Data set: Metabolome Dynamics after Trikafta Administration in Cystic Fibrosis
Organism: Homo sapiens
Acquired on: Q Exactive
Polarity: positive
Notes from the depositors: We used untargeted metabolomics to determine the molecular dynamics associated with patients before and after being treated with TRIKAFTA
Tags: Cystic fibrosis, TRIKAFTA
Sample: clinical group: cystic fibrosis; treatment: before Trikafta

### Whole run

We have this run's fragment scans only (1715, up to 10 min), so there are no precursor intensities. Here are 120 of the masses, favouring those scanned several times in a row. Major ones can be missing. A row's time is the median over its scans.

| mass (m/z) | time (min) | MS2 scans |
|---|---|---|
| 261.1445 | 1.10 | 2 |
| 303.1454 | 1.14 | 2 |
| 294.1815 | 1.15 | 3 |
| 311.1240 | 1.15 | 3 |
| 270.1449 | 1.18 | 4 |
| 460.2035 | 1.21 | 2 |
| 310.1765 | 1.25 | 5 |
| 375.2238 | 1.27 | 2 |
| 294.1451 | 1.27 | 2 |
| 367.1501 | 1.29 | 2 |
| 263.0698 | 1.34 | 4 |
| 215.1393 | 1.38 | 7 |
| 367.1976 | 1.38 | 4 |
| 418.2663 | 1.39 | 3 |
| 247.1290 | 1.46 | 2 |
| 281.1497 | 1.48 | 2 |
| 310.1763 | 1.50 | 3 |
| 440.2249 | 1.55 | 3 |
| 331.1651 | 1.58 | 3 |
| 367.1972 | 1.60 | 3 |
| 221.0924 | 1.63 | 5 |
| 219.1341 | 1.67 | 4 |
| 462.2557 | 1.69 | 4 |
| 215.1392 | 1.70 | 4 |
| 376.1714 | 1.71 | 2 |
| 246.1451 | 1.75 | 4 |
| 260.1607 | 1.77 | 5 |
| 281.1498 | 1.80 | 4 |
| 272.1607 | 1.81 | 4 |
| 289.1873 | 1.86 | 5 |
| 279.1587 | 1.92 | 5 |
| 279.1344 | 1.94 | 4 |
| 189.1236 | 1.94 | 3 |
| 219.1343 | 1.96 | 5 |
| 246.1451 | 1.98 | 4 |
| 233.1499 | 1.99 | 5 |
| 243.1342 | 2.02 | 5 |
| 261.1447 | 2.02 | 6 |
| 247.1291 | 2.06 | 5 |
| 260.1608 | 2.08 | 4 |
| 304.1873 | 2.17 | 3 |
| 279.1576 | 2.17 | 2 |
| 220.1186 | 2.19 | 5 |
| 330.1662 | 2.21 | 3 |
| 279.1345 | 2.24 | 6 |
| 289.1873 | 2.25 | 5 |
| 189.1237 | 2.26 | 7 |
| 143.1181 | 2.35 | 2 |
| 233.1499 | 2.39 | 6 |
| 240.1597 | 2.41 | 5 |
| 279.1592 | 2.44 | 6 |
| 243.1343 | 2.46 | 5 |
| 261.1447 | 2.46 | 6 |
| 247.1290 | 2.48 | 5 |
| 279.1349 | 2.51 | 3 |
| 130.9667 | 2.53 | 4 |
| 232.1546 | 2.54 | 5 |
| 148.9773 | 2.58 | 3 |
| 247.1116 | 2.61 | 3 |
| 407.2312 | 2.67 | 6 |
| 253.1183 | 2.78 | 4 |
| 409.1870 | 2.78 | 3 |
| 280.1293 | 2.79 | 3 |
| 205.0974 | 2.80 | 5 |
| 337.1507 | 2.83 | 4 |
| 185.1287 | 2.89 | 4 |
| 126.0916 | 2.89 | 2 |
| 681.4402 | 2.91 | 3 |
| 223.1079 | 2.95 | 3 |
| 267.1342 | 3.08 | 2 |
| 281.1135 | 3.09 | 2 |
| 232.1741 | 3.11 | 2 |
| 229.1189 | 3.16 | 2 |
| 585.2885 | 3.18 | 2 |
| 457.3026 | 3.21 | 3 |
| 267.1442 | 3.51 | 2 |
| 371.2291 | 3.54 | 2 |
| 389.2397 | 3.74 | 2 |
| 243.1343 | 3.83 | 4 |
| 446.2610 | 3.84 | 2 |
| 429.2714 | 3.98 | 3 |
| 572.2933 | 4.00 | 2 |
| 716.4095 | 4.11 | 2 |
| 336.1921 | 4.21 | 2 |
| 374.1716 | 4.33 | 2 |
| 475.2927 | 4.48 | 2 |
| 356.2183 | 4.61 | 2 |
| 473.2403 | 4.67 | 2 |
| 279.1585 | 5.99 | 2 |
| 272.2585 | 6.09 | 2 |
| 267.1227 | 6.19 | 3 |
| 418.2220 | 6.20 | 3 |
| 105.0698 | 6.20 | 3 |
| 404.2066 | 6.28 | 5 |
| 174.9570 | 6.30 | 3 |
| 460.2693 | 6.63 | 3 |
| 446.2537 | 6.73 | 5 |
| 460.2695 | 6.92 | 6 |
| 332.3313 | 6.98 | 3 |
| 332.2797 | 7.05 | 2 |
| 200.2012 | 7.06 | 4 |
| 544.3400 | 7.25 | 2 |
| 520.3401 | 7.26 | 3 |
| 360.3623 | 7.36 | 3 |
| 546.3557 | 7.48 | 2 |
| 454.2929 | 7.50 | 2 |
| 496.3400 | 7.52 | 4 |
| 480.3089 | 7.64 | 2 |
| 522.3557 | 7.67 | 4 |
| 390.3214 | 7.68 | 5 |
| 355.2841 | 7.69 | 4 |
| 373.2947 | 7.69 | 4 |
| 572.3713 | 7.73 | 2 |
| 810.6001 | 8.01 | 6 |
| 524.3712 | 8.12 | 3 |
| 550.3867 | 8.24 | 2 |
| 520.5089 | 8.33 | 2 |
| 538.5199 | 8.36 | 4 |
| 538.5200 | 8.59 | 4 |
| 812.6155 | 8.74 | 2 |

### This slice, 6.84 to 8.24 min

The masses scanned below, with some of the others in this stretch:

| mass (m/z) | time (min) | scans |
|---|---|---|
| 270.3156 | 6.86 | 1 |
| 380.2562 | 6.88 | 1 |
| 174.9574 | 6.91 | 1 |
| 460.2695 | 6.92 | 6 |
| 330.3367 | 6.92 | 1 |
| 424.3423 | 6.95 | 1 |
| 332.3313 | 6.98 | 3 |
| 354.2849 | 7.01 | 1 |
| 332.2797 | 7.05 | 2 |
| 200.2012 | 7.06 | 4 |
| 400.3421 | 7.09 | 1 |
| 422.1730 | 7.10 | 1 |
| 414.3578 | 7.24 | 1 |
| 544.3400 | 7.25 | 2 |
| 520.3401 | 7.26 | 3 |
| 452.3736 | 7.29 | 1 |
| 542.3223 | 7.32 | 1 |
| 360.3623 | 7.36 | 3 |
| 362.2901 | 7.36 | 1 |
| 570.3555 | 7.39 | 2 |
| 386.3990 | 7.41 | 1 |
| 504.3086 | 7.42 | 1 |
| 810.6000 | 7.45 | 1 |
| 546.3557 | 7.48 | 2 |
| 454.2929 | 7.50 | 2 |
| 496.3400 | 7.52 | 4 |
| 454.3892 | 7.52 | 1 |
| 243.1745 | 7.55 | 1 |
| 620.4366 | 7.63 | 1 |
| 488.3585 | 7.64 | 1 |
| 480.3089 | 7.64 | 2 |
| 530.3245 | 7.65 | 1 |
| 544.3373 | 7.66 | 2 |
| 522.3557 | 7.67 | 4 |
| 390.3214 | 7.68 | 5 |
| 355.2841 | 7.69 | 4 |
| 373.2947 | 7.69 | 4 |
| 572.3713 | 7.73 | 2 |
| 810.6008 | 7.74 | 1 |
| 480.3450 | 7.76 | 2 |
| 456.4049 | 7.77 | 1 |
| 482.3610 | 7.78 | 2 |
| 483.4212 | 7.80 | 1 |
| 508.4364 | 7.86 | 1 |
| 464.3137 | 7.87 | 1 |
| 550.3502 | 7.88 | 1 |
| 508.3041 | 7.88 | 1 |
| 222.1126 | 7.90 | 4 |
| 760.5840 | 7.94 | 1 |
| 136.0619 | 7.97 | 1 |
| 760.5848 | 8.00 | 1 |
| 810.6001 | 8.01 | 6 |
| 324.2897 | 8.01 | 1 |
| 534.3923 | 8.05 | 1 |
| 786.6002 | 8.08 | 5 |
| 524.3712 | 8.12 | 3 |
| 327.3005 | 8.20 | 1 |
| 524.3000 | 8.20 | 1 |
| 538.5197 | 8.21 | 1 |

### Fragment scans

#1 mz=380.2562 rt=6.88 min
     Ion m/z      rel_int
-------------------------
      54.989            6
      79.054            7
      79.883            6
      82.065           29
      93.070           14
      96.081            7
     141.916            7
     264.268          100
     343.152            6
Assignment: SPBP 18:1;O2, C18H38NO5P, [M+H]+ (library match).
Assigned peaks:
79.054 = C6H7+
82.065 = C5H8N+
93.070 = C7H9+
96.081 = C6H10N+

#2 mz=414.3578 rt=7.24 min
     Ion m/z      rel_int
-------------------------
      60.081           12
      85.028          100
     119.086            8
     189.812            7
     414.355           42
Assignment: Composition C24H48NO4+; not identified further. Likely class: Fatty Acyls.
Assigned peaks:
60.081 = C3H10N+
85.028 = C4H5O2+
119.086 = C9H11+
414.355 = C24H48NO4+ (precursor)

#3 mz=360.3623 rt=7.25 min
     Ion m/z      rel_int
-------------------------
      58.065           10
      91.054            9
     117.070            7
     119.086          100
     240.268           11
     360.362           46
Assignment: Tentatively (4-ethylphenyl)methyl-dimethyl-tetradecylazanium, CCCCCCCCCCCCCC[N+](C)(C)Cc1ccc(CC)cc1 or a related isomer (C25H46N, [M]+).
Assigned peaks:
58.065 = C3H8N+
91.054 = C7H7+
117.070 = C9H9+
119.086 = C9H11+
240.268 = C16H34N+
360.362 = C25H46N+ (precursor)

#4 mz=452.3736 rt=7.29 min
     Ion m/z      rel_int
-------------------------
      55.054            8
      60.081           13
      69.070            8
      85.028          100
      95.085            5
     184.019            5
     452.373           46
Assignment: Composition C27H50NO4+; not identified further.
Assigned peaks:
55.054 = C4H7+
60.081 = C3H10N+
69.070 = C5H9+
85.028 = C4H5O2+
95.085 = C7H11+
452.373 = C27H50NO4+ (precursor)

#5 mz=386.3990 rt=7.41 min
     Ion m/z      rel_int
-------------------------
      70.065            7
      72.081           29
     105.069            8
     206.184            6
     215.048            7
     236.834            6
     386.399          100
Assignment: Best ion formula, uncertain: C24H52NO2+.
Assigned peaks:
70.065 = C4H8N+
72.081 = C4H10N+
386.399 = C24H52NO2+ (precursor)

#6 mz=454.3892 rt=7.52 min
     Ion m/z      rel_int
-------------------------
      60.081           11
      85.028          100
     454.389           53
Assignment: Composition C27H52NO4+; not identified further.
Assigned peaks:
60.081 = C3H10N+
85.028 = C4H5O2+
454.389 = C27H52NO4+ (precursor)

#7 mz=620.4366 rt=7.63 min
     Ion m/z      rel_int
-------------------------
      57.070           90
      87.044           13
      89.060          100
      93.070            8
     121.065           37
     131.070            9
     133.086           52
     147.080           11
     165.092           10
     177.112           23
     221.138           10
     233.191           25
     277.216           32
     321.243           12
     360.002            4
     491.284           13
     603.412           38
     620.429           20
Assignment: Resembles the [M+NH4]+ spectrum of Nonoxynol-9 (CCCCCCCCCc1ccc(OCCOCCOCCOCCOCCOCCOCCOCCOCCO)cc1, m/z 634.4525); the precursor differs by -CH2. Formula C32H58O10, [M+NH4]+. Likely change: one CH2 fewer (demethylated form or lower homolog). Treat the relationship as a lead only.
Assigned peaks:
57.070 = C4H9+
87.044 = C4H7O2+
89.060 = C4H9O2+
93.070 = C7H9+
121.065 = C8H9O+
131.070 = C6H11O3+
133.086 = C6H13O3+
147.080 = C10H11O+
165.092 = C10H13O2+
177.112 = C8H17O4+
221.138 = C10H21O5+
233.191 = C16H25O+
277.216 = C18H29O2+
321.243 = C20H33O3+
491.284 = C24H43O10+
603.412 = C32H59O10+

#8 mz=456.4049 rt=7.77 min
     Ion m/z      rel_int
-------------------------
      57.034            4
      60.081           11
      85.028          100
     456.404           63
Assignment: Composition C27H54NO4+; not identified further.
Assigned peaks:
57.034 = C3H5O+
60.081 = C3H10N+
85.028 = C4H5O2+
456.404 = C27H54NO4+ (precursor)

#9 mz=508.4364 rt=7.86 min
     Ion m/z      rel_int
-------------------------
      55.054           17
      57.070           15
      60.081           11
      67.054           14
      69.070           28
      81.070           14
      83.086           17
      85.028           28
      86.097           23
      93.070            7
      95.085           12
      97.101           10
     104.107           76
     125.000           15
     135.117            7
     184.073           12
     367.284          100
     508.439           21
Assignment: Best ion formula, uncertain: C31H58NO4+.
Assigned peaks:
55.054 = C4H7+
57.070 = C4H9+
60.081 = C3H10N+
67.054 = C5H7+
69.070 = C5H9+
81.070 = C6H9+
83.086 = C6H11+
85.028 = C4H5O2+
86.097 = C5H12N+
93.070 = C7H9+
95.085 = C7H11+
97.101 = C7H13+
104.107 = C5H14NO+
135.117 = C10H15+
367.284 = C22H39O4+
508.439 = C31H58NO4+ (precursor)

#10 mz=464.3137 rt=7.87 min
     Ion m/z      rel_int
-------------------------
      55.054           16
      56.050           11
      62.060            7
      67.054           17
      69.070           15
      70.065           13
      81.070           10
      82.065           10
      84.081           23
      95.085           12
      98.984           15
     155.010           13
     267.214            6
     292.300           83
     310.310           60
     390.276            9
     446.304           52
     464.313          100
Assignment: C23H46NO6P, [M+H]+: LPE O-18:2 or an isomer (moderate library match).
Assigned peaks:
70.065 = C4H8N+
81.070 = C6H9+
82.065 = C5H8N+
84.081 = C5H10N+
95.085 = C7H11+
98.984 = H4O4P+
155.010 = C3H8O5P+
292.300 = C20H38N+
310.310 = C20H40NO+
390.276 = C20H41NO4P+
464.313 = C23H47NO6P+ (precursor)

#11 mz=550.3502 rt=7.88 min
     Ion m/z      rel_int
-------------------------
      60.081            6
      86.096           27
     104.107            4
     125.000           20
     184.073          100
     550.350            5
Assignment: Composition C27H53NO8P+; not identified further.
Assigned peaks:
60.081 = C3H10N+
86.096 = C5H12N+
104.107 = C5H14NO+
125.000 = C2H6O4P+
184.073 = C5H15NO4P+
550.350 = C27H53NO8P+ (precursor)

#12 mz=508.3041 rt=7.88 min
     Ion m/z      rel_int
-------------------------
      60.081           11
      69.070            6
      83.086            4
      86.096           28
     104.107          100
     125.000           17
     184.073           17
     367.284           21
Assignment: Composition C24H47NO8P+; not identified further.
Assigned peaks:
60.081 = C3H10N+
69.070 = C5H9+
83.086 = C6H11+
86.096 = C5H12N+
104.107 = C5H14NO+
125.000 = C2H6O4P+
184.073 = C5H15NO4P+
367.284 = C22H39O4+

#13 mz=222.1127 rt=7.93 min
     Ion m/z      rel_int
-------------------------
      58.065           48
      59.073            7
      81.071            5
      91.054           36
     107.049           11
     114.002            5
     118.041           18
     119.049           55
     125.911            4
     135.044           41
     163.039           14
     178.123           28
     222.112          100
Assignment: Composition C12H16NO3+; not identified further.
Assigned peaks:
58.065 = C3H8N+
81.071 = C6H9+
91.054 = C7H7+
107.049 = C7H7O+
118.041 = C8H6O+•
119.049 = C8H7O+
135.044 = C8H7O2+
163.039 = C9H7O3+
178.123 = C11H16NO+
222.112 = C12H16NO3+ (precursor)

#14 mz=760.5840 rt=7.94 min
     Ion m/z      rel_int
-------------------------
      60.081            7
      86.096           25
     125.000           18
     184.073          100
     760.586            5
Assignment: PC 34:1, C42H82NO8P, [M+H]+; phosphatidylcholine by its class-specific fragments. Only the total of carbons and double bonds is known.
Assigned peaks:
60.081 = C3H10N+
86.096 = C5H12N+
125.000 = C2H6O4P+
184.073 = C5H15NO4P+
760.586 = C42H83NO8P+ (precursor)

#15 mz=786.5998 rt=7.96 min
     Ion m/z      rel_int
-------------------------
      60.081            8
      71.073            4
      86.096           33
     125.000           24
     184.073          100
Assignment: Level 3: PC 36:2 | C44H84NO8P | [M+H]+.
Assigned peaks:
60.081 = C3H10N+
86.096 = C5H12N+
125.000 = C2H6O4P+
184.073 = C5H15NO4P+

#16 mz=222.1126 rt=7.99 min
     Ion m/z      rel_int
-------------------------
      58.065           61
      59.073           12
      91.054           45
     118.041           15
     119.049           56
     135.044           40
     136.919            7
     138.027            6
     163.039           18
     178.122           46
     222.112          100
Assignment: Composition C12H16NO3+; not identified further.
Assigned peaks:
58.065 = C3H8N+
91.054 = C7H7+
118.041 = C8H6O+•
119.049 = C8H7O+
135.044 = C8H7O2+
163.039 = C9H7O3+
178.122 = C11H16NO+
222.112 = C12H16NO3+ (precursor)

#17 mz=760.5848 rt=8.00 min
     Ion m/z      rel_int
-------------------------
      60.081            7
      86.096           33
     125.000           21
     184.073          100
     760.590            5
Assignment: Lipid: PC 34:1 (C42H82NO8P, [M+H]+).
Assigned peaks:
60.081 = C3H10N+
86.096 = C5H12N+
125.000 = C2H6O4P+
184.073 = C5H15NO4P+
760.590 = C42H83NO8P+ (precursor)

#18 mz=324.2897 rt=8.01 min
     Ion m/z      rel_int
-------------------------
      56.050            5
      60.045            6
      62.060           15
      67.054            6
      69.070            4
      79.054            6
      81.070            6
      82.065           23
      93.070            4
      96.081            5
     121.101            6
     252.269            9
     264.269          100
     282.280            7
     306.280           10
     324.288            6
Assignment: Composition C20H38NO2+; not identified further.
Assigned peaks:
56.050 = C3H6N+
60.045 = C2H6NO+
62.060 = C2H8NO+
67.054 = C5H7+
69.070 = C5H9+
79.054 = C6H7+
81.070 = C6H9+
82.065 = C5H8N+
93.070 = C7H9+
96.081 = C6H10N+
121.101 = C9H13+
252.269 = C17H34N+
264.269 = C18H34N+
282.280 = C18H36NO+
306.280 = C20H36NO+
324.288 = C20H38NO2+ (precursor)

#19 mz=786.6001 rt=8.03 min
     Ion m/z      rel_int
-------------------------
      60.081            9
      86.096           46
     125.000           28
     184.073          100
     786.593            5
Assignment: phosphatidylcholine; PC 36:2; C44H84NO8P; [M+H]+.
Assigned peaks:
60.081 = C3H10N+
86.096 = C5H12N+
125.000 = C2H6O4P+
184.073 = C5H15NO4P+
786.593 = C44H85NO8P+ (precursor)

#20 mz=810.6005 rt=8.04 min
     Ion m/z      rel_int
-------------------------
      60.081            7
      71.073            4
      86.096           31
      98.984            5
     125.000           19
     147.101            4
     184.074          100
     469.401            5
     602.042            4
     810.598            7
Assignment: Lipid: PC 38:4 (C46H84NO8P, [M+H]+).
Assigned peaks:
60.081 = C3H10N+
86.096 = C5H12N+
98.984 = H4O4P+
125.000 = C2H6O4P+
147.101 = C7H15O3+
184.074 = C5H15NO4P+
810.598 = C46H85NO8P+ (precursor)

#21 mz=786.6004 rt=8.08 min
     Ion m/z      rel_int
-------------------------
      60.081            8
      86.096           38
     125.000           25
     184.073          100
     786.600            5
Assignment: Fragments are those of a phosphatidylcholine. Mass fits PC 36:2, C44H84NO8P, as [M+H]+.
Assigned peaks:
60.081 = C3H10N+
86.096 = C5H12N+
125.000 = C2H6O4P+
184.073 = C5H15NO4P+
786.600 = C44H85NO8P+ (precursor)

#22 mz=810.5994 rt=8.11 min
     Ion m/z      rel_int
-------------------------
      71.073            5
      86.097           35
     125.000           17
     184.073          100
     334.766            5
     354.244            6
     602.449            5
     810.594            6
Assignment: [M+H]+ of PC 38:4, C46H84NO8P (rule-based lipid annotation). Sum composition; the individual chains are not resolved.
Assigned peaks:
86.097 = C5H12N+
125.000 = C2H6O4P+
184.073 = C5H15NO4P+
354.244 = C23H32NO2+
810.594 = C46H85NO8P+ (precursor)

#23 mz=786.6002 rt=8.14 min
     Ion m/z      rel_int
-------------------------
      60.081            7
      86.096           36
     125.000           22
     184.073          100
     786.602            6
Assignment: PC 36:2, C44H84NO8P, [M+H]+; phosphatidylcholine by its class-specific fragments.
Assigned peaks:
60.081 = C3H10N+
86.096 = C5H12N+
125.000 = C2H6O4P+
184.073 = C5H15NO4P+
786.602 = C44H85NO8P+ (precursor)

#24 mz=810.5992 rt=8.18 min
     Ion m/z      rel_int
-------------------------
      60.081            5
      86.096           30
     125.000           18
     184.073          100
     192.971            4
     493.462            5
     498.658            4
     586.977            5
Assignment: PC 38:4, C46H84NO8P, [M+H]+; phosphatidylcholine by its class-specific fragments.
Assigned peaks:
60.081 = C3H10N+
86.096 = C5H12N+
125.000 = C2H6O4P+
184.073 = C5H15NO4P+
493.462 = C32H61O3+

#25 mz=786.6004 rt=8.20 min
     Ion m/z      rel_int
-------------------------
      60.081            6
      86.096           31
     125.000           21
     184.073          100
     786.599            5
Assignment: Lipid: PC 36:2 (C44H84NO8P, [M+H]+). Only the total of carbons and double bonds is known.
Assigned peaks:
60.081 = C3H10N+
86.096 = C5H12N+
125.000 = C2H6O4P+
184.073 = C5H15NO4P+
786.599 = C44H85NO8P+ (precursor)

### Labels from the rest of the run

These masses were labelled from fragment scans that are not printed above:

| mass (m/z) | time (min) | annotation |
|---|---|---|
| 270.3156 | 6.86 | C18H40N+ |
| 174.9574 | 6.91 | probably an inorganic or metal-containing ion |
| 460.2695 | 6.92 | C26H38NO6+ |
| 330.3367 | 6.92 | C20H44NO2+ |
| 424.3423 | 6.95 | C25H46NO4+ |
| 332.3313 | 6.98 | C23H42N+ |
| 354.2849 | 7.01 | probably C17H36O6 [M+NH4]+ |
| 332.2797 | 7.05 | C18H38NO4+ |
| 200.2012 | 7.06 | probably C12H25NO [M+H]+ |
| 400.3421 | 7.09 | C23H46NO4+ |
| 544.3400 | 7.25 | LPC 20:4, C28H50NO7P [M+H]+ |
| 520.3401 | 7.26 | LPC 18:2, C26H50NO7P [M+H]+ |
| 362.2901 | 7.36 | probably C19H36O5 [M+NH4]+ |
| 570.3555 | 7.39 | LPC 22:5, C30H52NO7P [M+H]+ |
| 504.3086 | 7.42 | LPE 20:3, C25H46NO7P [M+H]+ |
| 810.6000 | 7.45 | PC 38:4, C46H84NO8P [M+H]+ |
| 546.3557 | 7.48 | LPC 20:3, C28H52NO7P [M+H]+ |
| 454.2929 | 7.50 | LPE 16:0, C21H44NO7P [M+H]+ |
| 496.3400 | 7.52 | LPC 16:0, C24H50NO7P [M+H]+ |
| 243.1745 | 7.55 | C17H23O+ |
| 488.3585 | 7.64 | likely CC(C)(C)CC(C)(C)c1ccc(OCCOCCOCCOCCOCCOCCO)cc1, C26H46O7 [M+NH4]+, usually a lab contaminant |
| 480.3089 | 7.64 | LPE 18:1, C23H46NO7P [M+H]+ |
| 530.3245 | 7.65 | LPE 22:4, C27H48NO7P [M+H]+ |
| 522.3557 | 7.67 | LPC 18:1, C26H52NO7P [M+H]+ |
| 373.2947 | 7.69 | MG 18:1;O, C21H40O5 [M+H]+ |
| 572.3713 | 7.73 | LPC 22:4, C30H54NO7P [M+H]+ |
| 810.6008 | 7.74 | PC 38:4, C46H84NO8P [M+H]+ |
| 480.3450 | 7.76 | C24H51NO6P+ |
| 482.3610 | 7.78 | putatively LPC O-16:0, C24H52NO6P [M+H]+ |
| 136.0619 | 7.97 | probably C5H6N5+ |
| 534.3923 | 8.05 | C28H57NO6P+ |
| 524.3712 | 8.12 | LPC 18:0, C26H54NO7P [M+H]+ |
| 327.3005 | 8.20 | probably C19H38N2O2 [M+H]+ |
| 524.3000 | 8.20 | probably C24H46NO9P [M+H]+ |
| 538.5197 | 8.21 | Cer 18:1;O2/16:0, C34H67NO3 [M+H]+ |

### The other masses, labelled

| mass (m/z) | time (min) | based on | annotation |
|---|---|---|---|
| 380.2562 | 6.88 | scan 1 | putatively SPBP 18:1;O2, C18H38NO5P [M+H]+ |
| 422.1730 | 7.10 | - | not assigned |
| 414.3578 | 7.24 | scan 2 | C24H48NO4+ |
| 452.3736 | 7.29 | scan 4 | C27H50NO4+ |
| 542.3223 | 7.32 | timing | probably [M+Na]+ of the molecule that gives 520.3401 (LPC 18:2) |
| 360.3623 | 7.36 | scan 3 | tentatively (4-ethylphenyl)methyl-dimethyl-tetradecylazanium or an isomer, C25H46N [M]+, usually a lab contaminant |
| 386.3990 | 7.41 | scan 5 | tentatively C24H52NO2+ |
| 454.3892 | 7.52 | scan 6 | C27H52NO4+ |
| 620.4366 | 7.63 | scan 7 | probably C32H58O10 [M+NH4]+ |
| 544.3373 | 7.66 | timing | probably [M+Na]+ of the molecule that gives 522.3557 (LPC 18:1) |
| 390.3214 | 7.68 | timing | probably [M+NH4]+ of the molecule that gives 373.2947 (MG 18:1;O) |
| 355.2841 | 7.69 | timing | probably [M+H-H2O]+ of the molecule that gives 373.2947 (MG 18:1;O) |
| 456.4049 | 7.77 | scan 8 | C27H54NO4+ |
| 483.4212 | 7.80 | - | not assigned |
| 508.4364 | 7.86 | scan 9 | tentatively C31H58NO4+ |
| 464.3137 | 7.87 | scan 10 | tentatively LPE O-18:2 or an isomer, C23H46NO6P [M+H]+ |
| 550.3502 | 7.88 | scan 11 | C27H53NO8P+ |
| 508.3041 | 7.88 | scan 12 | C24H47NO8P+ |
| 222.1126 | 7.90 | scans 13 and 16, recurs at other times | C12H16NO3+ (perhaps background, or a peak's tail) |
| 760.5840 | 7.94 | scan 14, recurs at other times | PC 34:1, C42H82NO8P [M+H]+ (perhaps background, or a peak's tail) |
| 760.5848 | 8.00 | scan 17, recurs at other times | PC 34:1, C42H82NO8P [M+H]+ (perhaps background, or a peak's tail) |
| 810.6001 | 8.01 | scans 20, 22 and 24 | PC 38:4, C46H84NO8P [M+H]+ |
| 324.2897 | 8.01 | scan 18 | C20H38NO2+ |
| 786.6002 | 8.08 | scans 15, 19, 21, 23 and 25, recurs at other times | PC 36:2, C44H84NO8P [M+H]+ (perhaps background, or a peak's tail) |

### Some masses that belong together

- At 7.26 min, 2 masses probably come from one molecule, LPC 18:2 (C26H50NO7P): 520.3401 [M+H]+ and 542.3223 [M+Na]+.
- At 7.67 min, 2 masses probably come from one molecule, LPC 18:1 (C26H52NO7P): 522.3557 [M+H]+ and 544.3373 [M+Na]+.
- At 7.69 min, 3 masses probably come from one molecule, MG 18:1;O (C21H40O5): 373.2947 [M+H]+, 390.3214 [M+NH4]+ and 355.2841 [M+H-H2O]+.